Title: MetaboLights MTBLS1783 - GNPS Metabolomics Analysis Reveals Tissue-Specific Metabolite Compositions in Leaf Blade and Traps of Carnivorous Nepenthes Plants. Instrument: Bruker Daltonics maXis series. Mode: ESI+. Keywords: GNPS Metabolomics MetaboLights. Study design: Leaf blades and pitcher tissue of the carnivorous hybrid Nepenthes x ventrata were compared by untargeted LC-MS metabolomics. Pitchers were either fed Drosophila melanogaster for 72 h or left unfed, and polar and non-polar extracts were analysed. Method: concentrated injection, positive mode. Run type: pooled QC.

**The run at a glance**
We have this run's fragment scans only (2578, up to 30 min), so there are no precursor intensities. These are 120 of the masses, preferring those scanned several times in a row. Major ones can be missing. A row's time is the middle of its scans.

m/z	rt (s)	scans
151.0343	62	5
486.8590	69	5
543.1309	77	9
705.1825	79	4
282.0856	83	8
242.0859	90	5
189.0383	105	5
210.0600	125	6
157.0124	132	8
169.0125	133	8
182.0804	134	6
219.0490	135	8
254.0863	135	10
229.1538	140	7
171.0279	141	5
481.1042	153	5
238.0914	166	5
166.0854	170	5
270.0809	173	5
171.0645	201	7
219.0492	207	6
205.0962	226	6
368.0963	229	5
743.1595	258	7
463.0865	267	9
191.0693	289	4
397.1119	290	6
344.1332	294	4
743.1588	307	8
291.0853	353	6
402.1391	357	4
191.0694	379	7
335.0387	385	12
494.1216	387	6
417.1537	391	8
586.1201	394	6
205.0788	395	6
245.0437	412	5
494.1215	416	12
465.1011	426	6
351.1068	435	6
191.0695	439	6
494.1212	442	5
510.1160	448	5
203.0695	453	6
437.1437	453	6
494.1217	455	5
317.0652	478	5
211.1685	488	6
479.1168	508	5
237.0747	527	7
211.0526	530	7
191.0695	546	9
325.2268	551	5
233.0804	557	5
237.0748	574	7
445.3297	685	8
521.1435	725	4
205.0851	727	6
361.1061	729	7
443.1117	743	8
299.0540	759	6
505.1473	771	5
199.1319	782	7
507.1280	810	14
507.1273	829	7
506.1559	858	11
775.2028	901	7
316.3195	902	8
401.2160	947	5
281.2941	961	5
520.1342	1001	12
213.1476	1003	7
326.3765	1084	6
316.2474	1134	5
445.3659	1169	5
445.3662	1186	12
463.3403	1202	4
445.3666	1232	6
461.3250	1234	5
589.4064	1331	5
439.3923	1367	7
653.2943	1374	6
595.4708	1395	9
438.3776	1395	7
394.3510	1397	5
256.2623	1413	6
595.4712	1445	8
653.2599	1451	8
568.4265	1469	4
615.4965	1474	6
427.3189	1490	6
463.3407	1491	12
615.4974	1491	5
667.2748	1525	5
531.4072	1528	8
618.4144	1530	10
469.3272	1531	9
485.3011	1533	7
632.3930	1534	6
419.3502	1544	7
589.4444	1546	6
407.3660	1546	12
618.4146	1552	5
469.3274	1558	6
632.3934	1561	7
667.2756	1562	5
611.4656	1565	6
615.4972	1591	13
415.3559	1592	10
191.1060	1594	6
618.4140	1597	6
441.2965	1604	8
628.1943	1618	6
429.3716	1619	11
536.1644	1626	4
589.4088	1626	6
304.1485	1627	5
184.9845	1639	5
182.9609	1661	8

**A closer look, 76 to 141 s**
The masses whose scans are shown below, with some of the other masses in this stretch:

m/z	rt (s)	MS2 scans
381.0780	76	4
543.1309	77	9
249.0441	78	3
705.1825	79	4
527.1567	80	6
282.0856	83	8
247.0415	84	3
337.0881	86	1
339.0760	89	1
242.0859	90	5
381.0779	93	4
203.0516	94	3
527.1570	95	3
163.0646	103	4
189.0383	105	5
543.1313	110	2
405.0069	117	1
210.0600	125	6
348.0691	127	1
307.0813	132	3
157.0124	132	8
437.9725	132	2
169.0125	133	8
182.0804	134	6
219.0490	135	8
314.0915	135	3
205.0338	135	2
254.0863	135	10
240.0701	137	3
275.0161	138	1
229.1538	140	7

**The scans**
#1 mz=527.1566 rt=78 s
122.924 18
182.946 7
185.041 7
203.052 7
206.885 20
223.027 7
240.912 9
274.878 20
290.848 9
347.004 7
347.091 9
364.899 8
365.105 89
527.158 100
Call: Composition C18H32NaO16+; not identified further. (p = 1.00).
Fragment ions:
  m/z 527.158 precursor
  m/z 365.105 C12H22NaO11+ loss of C6H10O5
  m/z 203.052 C6H12NaO6+
  m/z 185.041 C6H10NaO5+

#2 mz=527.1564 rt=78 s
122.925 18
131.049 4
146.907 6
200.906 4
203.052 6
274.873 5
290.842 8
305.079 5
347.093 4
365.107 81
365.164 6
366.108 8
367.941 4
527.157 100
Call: Composition C18H32NaO16+; not identified further. (p = 1.00). Class: Organooxygen compounds.
Fragment ions:
  m/z 527.157 precursor
  m/z 365.107 C14H21O11+
  m/z 347.093 C12H20NaO10+ loss of C6H12O6
  m/z 203.052 C6H12NaO6+
  m/z 131.049 C9H7O+

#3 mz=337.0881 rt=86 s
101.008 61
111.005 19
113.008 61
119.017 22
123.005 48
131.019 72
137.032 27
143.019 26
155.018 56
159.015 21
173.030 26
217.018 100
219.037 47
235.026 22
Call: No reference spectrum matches. No formula scored well.

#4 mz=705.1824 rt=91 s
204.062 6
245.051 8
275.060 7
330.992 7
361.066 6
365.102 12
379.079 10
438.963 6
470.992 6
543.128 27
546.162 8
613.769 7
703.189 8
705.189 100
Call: Best formula C28H31F3N4O14 as [M+H]+; not identified further.
Fragment ions:
  m/z 705.189 precursor
  m/z 470.992 C17H6F3N2O11+

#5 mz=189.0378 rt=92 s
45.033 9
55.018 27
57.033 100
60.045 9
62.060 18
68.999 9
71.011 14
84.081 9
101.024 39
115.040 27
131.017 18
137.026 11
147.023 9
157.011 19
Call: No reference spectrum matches. No formula scored well. Neutral losses: CH4O to 157.011. Low-mass fragments fit 57.033 C3H5O+, 55.018 C3H3O+, 45.033 C2H5O+.

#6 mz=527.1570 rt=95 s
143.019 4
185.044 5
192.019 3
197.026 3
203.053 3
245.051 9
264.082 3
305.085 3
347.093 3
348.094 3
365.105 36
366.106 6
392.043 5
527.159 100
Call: Composition C18H32NaO16+; not identified further. (p = 1.00).
Fragment ions:
  m/z 527.159 precursor
  m/z 365.105 C12H22NaO11+ loss of C6H10O5
  m/z 347.093 C12H20NaO10+ loss of C6H12O6
  m/z 305.085 C12H17O9+
  m/z 185.044 C8H9O5+

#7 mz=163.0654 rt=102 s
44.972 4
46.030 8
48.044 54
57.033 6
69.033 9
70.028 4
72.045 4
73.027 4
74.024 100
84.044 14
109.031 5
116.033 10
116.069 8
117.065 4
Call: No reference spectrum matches. No formula scored well.

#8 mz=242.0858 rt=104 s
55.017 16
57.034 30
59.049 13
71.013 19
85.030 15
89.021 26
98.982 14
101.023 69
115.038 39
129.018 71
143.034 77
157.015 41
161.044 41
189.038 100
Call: C7H16NO8+; most likely C7H12O8 as [M+NH4]+. No structure assigned. (p = 0.96).
Fragment ions:
  m/z 189.038 C7H9O6+ loss of 2 H2O + NH3
  m/z 161.044 C6H9O5+
  m/z 143.034 C6H7O4+
  m/z 129.018 C5H5O4+
  m/z 115.038 C5H7O3+
  m/z 101.023 C4H5O3+
  m/z 71.013 C3H3O2+
  m/z 59.049 C3H7O+ loss of C4H9NO7
  m/z 57.034 C3H5O+ loss of C4H11NO7
  m/z 55.017 C3H3O+

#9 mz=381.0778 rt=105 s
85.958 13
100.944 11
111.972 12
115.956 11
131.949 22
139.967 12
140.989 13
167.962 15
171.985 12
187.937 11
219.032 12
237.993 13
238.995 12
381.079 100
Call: Reads as inorganic or metal-containing ion. (p = 0.65)

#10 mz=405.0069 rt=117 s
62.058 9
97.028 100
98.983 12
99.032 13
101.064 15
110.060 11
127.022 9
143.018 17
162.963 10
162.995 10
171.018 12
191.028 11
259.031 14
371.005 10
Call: [M+H]+ of C9H14N2O12P2, probably Uridine 5'-diphosphate, O=c1ccn(C2OC(COP(=O)(O)OP(=O)(O)O)C(O)C2O)c(=O)[nH]1. This scan alone may not settle the call. (p = 0.71).
Ranked candidates for C9H14N2O12P2 [M+H]+:
  Uridine 5'-diphosphate, O=c1ccn(C2OC(COP(=O)(O)OP(=O)(O)O)C(O)C2O)c(=O)[nH]1 0.71
  O=c1cc(P(=O)(O)O)n(C2OC(COP(=O)(O)O)C(O)C2O)c(=O)[nH]1 0.04
  COP(=O)(OC1OC(n2ccc(=O)[nH]c2=O)C(O)C1O)OP(=O)(O)O 0.03
  O=c1ccn(C2(P(=O)(O)O)OC(CO)C(O)C2(O)P(=O)(O)O)c(=O)[nH]1 0.03
  not listed 0.19
Fragment ions:
  m/z 259.031 C5H12N2O8P+ loss of C4H3O4P
  m/z 110.060 C6H8NO+
  m/z 98.983 H4O4P+
  m/z 97.028 C5H5O2+

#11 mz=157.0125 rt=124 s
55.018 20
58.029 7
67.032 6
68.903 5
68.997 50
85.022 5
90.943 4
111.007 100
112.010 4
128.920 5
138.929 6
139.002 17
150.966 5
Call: C6H5O5+; most likely C6H4O5 as [M+H]+. No structure assigned. (p = 0.96).
Ranked candidates for C6H4O5 [M+H]+:
  4-hydroxy-6-oxopyran-2-carboxylic acid, O=C(O)c1cc(O)cc(=O)o1 0.09
  2-hydroxy-6-oxopyran-4-carboxylic acid, O=C(O)c1cc(O)oc(=O)c1 0.09
  4-hydroxy-6-oxopyran-3-carboxylic acid, O=C(O)c1coc(=O)cc1O 0.06
  not listed 0.76
Fragment ions:
  m/z 111.007 C5H3O3+ loss of CH2O2
  m/z 68.997 C3HO2+ loss of C3H4O3
  m/z 55.018 C3H3O+ loss of C3H2O4

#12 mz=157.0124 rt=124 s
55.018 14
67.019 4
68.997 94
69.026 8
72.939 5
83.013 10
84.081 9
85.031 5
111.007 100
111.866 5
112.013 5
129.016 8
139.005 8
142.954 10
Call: C6H5O5+; most likely C6H4O5 as [M+H]+. No structure assigned. (p = 0.96).
Ranked candidates for C6H4O5 [M+H]+:
  4-hydroxy-6-oxopyran-2-carboxylic acid, O=C(O)c1cc(O)cc(=O)o1 0.09
  2-hydroxy-6-oxopyran-4-carboxylic acid, O=C(O)c1cc(O)oc(=O)c1 0.09
  4-hydroxy-6-oxopyran-3-carboxylic acid, O=C(O)c1coc(=O)cc1O 0.06
  not listed 0.76
Fragment ions:
  m/z 111.007 C5H3O3+ loss of CH2O2
  m/z 83.013 C4H3O2+ loss of C2H2O3
  m/z 68.997 C3HO2+ loss of C3H4O3
  m/z 55.018 C3H3O+ loss of C3H2O4

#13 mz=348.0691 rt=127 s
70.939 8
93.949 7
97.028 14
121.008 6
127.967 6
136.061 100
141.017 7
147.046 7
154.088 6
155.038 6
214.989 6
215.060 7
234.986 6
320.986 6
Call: Tentatively adenosine 5'-monophosphate, Nc1ncnc2c1ncn2C1OC(COP(=O)(O)O)C(O)C1O or a related isomer (C10H14N5O7P, [M+H]+). (p = 0.60).
Ranked candidates for C10H14N5O7P [M+H]+:
  adenosine 5'-monophosphate, Nc1ncnc2c1ncn2C1OC(COP(=O)(O)O)C(O)C1O 0.29
  2'-Adenylic acid, Nc1ncnc2c1ncn2C1OC(CO)C(O)C1OP(=O)(O)O 0.16
  3'-AMP, Nc1ncnc2c1ncn2C1OC(CO)C(OP(=O)(O)O)C1O 0.05
  N=c1ncn(C2OC(COP(=O)(O)O)C(O)C2O)c2nc[nH]c12 0.05
  not listed 0.45
Fragment ions:
  m/z 234.986 C4H4N4O6P+ loss of C6H11NO
  m/z 141.017 C6H5O4+
  m/z 97.028 C5H5O2+

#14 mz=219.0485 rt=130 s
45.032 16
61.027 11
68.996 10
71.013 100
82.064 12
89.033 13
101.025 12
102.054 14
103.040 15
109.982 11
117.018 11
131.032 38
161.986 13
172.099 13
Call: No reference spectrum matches. No formula scored well. Low-mass fragments fit 117.018 C4H5O4+, 71.013 C3H3O2+.

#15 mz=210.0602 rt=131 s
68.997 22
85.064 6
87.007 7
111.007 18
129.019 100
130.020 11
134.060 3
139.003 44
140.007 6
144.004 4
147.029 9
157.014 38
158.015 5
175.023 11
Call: [M+NH4]+ of C6H8O7, probably Citric acid, O=C(O)CC(O)(CC(=O)O)C(=O)O. (p = 0.81).
Ranked candidates for C6H8O7 [M+NH4]+:
  Citric acid, O=C(O)CC(O)(CC(=O)O)C(=O)O 0.81
  not listed 0.19
Fragment ions:
  m/z 175.023 C6H7O6+ loss of H2O + NH3
  m/z 157.014 C6H5O5+ loss of 2 H2O + NH3
  m/z 147.029 C5H7O5+ loss of CH5NO2
  m/z 129.019 C5H5O4+
  m/z 111.007 C5H3O3+
  m/z 87.007 C3H3O3+ loss of C3H9NO4
  m/z 85.064 C5H9O+ loss of CH3NO6
  m/z 68.997 C3HO2+

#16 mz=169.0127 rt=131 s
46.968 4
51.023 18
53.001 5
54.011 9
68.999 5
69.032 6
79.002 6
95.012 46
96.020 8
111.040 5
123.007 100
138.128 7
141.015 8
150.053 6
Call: C7H5O5+; most likely C7H4O5 as [M+H]+. No structure assigned. (p = 0.91).
Ranked candidates for C7H4O5 [M+H]+:
  3-(2,5-dioxofuran-3-yl)prop-2-enoic acid, O=C(O)C=CC1=CC(=O)OC1=O 0.19
  6-formyl-4-oxopyran-2-carboxylic acid, O=Cc1cc(=O)cc(C(=O)O)o1 0.06
  O=Cc1cc(C(=O)O)oc(=O)c1 (in silico) 0.05
  O=Cc1ccc(C(=O)O)oc1=O (in silico) 0.03
  not listed 0.67
Fragment ions:
  m/z 95.012 C5H3O2+ loss of C2H2O3
  m/z 51.023 C4H3+ loss of C3H2O5

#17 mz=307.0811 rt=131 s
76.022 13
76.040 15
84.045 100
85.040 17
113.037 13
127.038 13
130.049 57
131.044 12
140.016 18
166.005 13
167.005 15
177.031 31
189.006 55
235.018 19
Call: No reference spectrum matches. No formula scored well. Low-mass fragments fit 84.045 C4H6NO+, 76.040 C2H6NO2+. Possible markers: 84.045 (glutamate or glutamine fragment).

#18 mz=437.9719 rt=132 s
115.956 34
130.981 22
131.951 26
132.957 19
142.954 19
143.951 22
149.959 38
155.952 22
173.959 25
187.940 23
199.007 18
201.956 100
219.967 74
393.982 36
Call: Reads as inorganic or metal-containing ion. (p = 0.65)

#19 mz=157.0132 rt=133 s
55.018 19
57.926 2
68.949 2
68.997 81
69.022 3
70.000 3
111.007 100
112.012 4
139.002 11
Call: Composition C6H5O5+; not identified further. Possibly formed in the source. (p = 1.00).
Fragment ions:
  m/z 111.007 C5H3O3+ loss of CH2O2
  m/z 68.997 C3HO2+ loss of C3H4O3
  m/z 55.018 C3H3O+ loss of C3H2O4

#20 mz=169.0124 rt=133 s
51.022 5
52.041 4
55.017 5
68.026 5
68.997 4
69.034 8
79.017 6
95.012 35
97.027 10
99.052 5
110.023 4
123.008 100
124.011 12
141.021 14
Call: C7H5O5+; most likely C7H4O5 as [M+H]+. No structure assigned. This scan alone may not settle the call. (p = 0.82).
Ranked candidates for C7H4O5 [M+H]+:
  6-hydroxy-3,4-dioxocyclohexa-1,5-diene-1-carboxylic acid, O=C(O)C1=CC(=O)C(=O)C=C1O 0.09
  O=C(O)c1ccc(O)c2ooc12 0.08
  6-formyl-4-oxopyran-2-carboxylic acid, O=Cc1cc(=O)cc(C(=O)O)o1 0.03
  3-(2,5-dioxofuran-3-yl)prop-2-enoic acid, O=C(O)C=CC1=CC(=O)OC1=O 0.03
  not listed 0.77
Fragment ions:
  m/z 97.027 C5H5O2+ loss of C2O3
  m/z 95.012 C5H3O2+ loss of C2H2O3
  m/z 79.017 C5H3O+ loss of C2H2O4
  m/z 69.034 C4H5O+ loss of C3O4
  m/z 68.997 C3HO2+ loss of C4H4O3
  m/z 55.017 C3H3O+ loss of C4H2O4
  m/z 51.022 C4H3+ loss of C3H2O5

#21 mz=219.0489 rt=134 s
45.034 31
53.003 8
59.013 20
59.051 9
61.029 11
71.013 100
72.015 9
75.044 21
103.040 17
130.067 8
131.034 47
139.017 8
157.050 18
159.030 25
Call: C8H11O7+; most likely C8H10O7 as [M+H]+. No structure assigned. (p = 0.94).
Ranked candidates for C8H10O7 [M+H]+:
  dimethyl (2S,3S)-3-hydroxy-5-oxooxolane-2,3-dicarboxylate, COC(=O)C1OC(=O)CC1(O)C(=O)OC (in silico) 0.07
  COC(=O)C(O)C1OC(=O)C(OC)=C1O (in silico) 0.03
  not listed 0.90
Fragment ions:
  m/z 157.050 C7H9O4+ loss of CH2O3
  m/z 131.034 C5H7O4+ loss of C3H4O3
  m/z 75.044 C3H7O2+ loss of C5H4O5
  m/z 71.013 C3H3O2+ loss of C5H8O5
  m/z 61.029 C2H5O2+ loss of C6H6O5
  m/z 59.013 C2H3O2+ loss of C6H8O5
  m/z 53.003 C3HO+ loss of C5H10O6
  m/z 45.034 C2H5O+ loss of C6H6O6

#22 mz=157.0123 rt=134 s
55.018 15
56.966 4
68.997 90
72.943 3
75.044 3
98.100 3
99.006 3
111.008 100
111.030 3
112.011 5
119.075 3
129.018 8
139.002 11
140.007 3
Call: Composition C6H5O5+; not identified further. Possibly formed in the source. (p = 1.00).
Fragment ions:
  m/z 129.018 C5H5O4+ loss of CO
  m/z 111.008 C5H3O3+ loss of CH2O2
  m/z 68.997 C3HO2+ loss of C3H4O3
  m/z 55.018 C3H3O+ loss of C3H2O4

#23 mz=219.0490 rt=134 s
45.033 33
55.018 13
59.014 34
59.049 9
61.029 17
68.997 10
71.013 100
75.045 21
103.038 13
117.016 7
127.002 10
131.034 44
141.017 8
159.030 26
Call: C8H11O7+; most likely C8H10O7 as [M+H]+. No structure assigned. (p = 0.95).
Ranked candidates for C8H10O7 [M+H]+:
  dimethyl (2S,3S)-3-hydroxy-5-oxooxolane-2,3-dicarboxylate, COC(=O)C1OC(=O)CC1(O)C(=O)OC (in silico) 0.07
  COC(=O)C(O)C1OC(=O)C(OC)=C1O (in silico) 0.03
  not listed 0.90
Fragment ions:
  m/z 141.017 C6H5O4+ loss of C2H6O3
  m/z 131.034 C5H7O4+ loss of C3H4O3
  m/z 127.002 C5H3O4+ loss of C3H8O3
  m/z 103.038 C4H7O3+ loss of C4H4O4
  m/z 75.045 C3H7O2+ loss of C5H4O5
  m/z 71.013 C3H3O2+ loss of C5H8O5
  m/z 68.997 C3HO2+ loss of C5H10O5
  m/z 61.029 C2H5O2+ loss of C6H6O5
  m/z 59.049 C3H7O+ loss of C5H4O6
  m/z 55.018 C3H3O+ loss of C5H8O6
  m/z 45.033 C2H5O+ loss of C6H6O6

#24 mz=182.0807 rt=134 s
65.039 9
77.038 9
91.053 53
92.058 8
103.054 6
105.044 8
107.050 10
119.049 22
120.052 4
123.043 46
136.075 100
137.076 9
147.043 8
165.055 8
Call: [M+H]+ of C9H11NO3, probably Tyrosine, NC(Cc1ccc(O)cc1)C(=O)O. (p = 0.89).
Ranked candidates for C9H11NO3 [M+H]+:
  Tyrosine, NC(Cc1ccc(O)cc1)C(=O)O 0.89
  not listed 0.11
Fragment ions:
  m/z 165.055 C9H9O3+ loss of NH3
  m/z 136.075 C8H10NO+ tyrosine immonium
  m/z 123.043 C7H7O2+ loss of C2H5NO
  m/z 119.049 C8H7O+ loss of CH5NO2
  m/z 103.054 C8H7+ loss of CH5NO3
  m/z 91.053 C7H7+ benzyl/tropylium
  m/z 77.038 C6H5+ phenyl
  m/z 65.039 C5H5+ loss of C4H7NO3

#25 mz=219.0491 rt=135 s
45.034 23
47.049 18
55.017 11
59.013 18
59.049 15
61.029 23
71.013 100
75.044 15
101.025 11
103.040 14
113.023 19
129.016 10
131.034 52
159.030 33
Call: C8H11O7+; most likely C8H10O7 as [M+H]+. No structure assigned. (p = 0.97).
Ranked candidates for C8H10O7 [M+H]+:
  dimethyl (2S,3S)-3-hydroxy-5-oxooxolane-2,3-dicarboxylate, COC(=O)C1OC(=O)CC1(O)C(=O)OC (in silico) 0.07
  COC(=O)C(O)C1OC(=O)C(OC)=C1O (in silico) 0.03
  not listed 0.90
Fragment ions:
  m/z 131.034 C5H7O4+ loss of C3H4O3
  m/z 113.023 C5H5O3+ loss of C3H6O4
  m/z 103.040 C4H7O3+ loss of C4H4O4
  m/z 75.044 C3H7O2+ loss of C5H4O5
  m/z 71.013 C3H3O2+ loss of C5H8O5
  m/z 61.029 C2H5O2+ loss of C6H6O5
  m/z 59.049 C3H7O+ loss of C5H4O6
  m/z 59.013 C2H3O2+ loss of C6H8O5
  m/z 55.017 C3H3O+ loss of C5H8O6
  m/z 47.049 C2H7O+ loss of C6H4O6
  m/z 45.034 C2H5O+ loss of C6H6O6

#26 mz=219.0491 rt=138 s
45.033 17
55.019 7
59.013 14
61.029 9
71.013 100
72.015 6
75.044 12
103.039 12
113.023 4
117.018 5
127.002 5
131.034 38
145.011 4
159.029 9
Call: C8H11O7+; most likely C8H10O7 as [M+H]+. No structure assigned. (p = 0.98).
Ranked candidates for C8H10O7 [M+H]+:
  dimethyl (2S,3S)-3-hydroxy-5-oxooxolane-2,3-dicarboxylate, COC(=O)C1OC(=O)CC1(O)C(=O)OC (in silico) 0.07
  COC(=O)C(O)C1OC(=O)C(OC)=C1O (in silico) 0.03
  not listed 0.90
Fragment ions:
  m/z 159.029 C6H7O5+ loss of C2H4O2
  m/z 131.034 C5H7O4+ loss of C3H4O3
  m/z 127.002 C5H3O4+ loss of C3H8O3
  m/z 117.018 C4H5O4+ loss of C4H6O3
  m/z 113.023 C5H5O3+ loss of C3H6O4
  m/z 103.039 C4H7O3+ loss of C4H4O4
  m/z 75.044 C3H7O2+ loss of C5H4O5
  m/z 71.013 C3H3O2+ loss of C5H8O5
  m/z 59.013 C2H3O2+ loss of C6H8O5
  m/z 55.019 C3H3O+ loss of C5H8O6
  m/z 45.033 C2H5O+ loss of C6H6O6

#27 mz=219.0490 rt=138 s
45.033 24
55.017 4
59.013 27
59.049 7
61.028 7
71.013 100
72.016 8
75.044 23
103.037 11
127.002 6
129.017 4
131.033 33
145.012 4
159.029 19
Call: Composition C8H11O7+; not identified further. (p = 1.00).
Fragment ions:
  m/z 159.029 C6H7O5+ loss of C2H4O2
  m/z 145.012 C5H5O5+ loss of C3H6O2
  m/z 131.033 C5H7O4+ loss of C3H4O3
  m/z 129.017 C5H5O4+ loss of C3H6O3
  m/z 127.002 C5H3O4+ loss of C3H8O3
  m/z 75.044 C3H7O2+ loss of C5H4O5
  m/z 71.013 C3H3O2+ loss of C5H8O5
  m/z 61.028 C2H5O2+ loss of C6H6O5
  m/z 59.049 C3H7O+ loss of C5H4O6
  m/z 59.013 C2H3O2+ loss of C6H8O5
  m/z 55.017 C3H3O+ loss of C5H8O6
  m/z 45.033 C2H5O+ loss of C6H6O6

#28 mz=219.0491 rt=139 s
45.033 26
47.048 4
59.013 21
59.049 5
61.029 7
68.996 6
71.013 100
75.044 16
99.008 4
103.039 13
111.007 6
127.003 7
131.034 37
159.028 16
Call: C8H11O7+; most likely C8H10O7 as [M+H]+. No structure assigned. (p = 0.97).
Ranked candidates for C8H10O7 [M+H]+:
  dimethyl (2S,3S)-3-hydroxy-5-oxooxolane-2,3-dicarboxylate, COC(=O)C1OC(=O)CC1(O)C(=O)OC (in silico) 0.07
  COC(=O)C(O)C1OC(=O)C(OC)=C1O (in silico) 0.03
  not listed 0.90
Fragment ions:
  m/z 159.028 C6H7O5+ loss of C2H4O2
  m/z 131.034 C5H7O4+ loss of C3H4O3
  m/z 127.003 C5H3O4+ loss of C3H8O3
  m/z 111.007 C5H3O3+ loss of C3H8O4
  m/z 103.039 C4H7O3+ loss of C4H4O4
  m/z 99.008 C4H3O3+ loss of C4H8O4
  m/z 75.044 C3H7O2+ loss of C5H4O5
  m/z 71.013 C3H3O2+ loss of C5H8O5
  m/z 68.996 C3HO2+ loss of C5H10O5
  m/z 61.029 C2H5O2+ loss of C6H6O5
  m/z 59.049 C3H7O+ loss of C5H4O6
  m/z 59.013 C2H3O2+ loss of C6H8O5
  m/z 47.048 C2H7O+ loss of C6H4O6
  m/z 45.033 C2H5O+ loss of C6H6O6

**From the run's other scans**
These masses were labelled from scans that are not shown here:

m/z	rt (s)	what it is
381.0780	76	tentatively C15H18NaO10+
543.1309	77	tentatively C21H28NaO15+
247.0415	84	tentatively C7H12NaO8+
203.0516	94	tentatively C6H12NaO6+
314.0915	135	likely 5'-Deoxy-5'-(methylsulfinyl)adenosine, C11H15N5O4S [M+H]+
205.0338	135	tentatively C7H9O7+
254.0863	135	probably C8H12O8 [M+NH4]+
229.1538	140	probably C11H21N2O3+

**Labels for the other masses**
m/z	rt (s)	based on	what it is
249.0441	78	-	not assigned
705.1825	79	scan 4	probably C28H31F3N4O14 [M+H]+
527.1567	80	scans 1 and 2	C18H32NaO16+
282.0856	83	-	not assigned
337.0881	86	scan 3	not assigned
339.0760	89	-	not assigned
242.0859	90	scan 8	probably C7H12O8 [M+NH4]+
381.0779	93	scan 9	probably an inorganic or metal-containing ion
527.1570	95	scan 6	C18H32NaO16+
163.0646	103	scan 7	not assigned
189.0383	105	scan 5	not assigned
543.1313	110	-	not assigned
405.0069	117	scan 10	likely Uridine 5'-diphosphate, C9H14N2O12P2 [M+H]+
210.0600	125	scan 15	likely Citric acid, C6H8O7 [M+NH4]+
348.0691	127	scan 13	tentatively adenosine 5'-monophosphate or an isomer, C10H14N5O7P [M+H]+
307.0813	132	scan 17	not assigned
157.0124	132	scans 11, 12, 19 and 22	probably C6H4O5 [M+H]+
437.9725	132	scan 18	probably an inorganic or metal-containing ion
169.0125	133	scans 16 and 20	probably C7H4O5 [M+H]+
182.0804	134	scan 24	likely Tyrosine, C9H11NO3 [M+H]+
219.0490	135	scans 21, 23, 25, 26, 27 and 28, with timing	probably [M+H-H2O]+ of the molecule that gives 254.0863 (C8H12O8)
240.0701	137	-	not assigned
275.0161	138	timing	probably [M+K]+ of the molecule that gives 254.0863 (C8H12O8)

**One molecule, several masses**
- At 135 s, 3 masses probably come from one molecule, C8H12O8: 254.0863 [M+NH4]+, 275.0161 [M+K]+ and 219.0490 [M+H-H2O]+.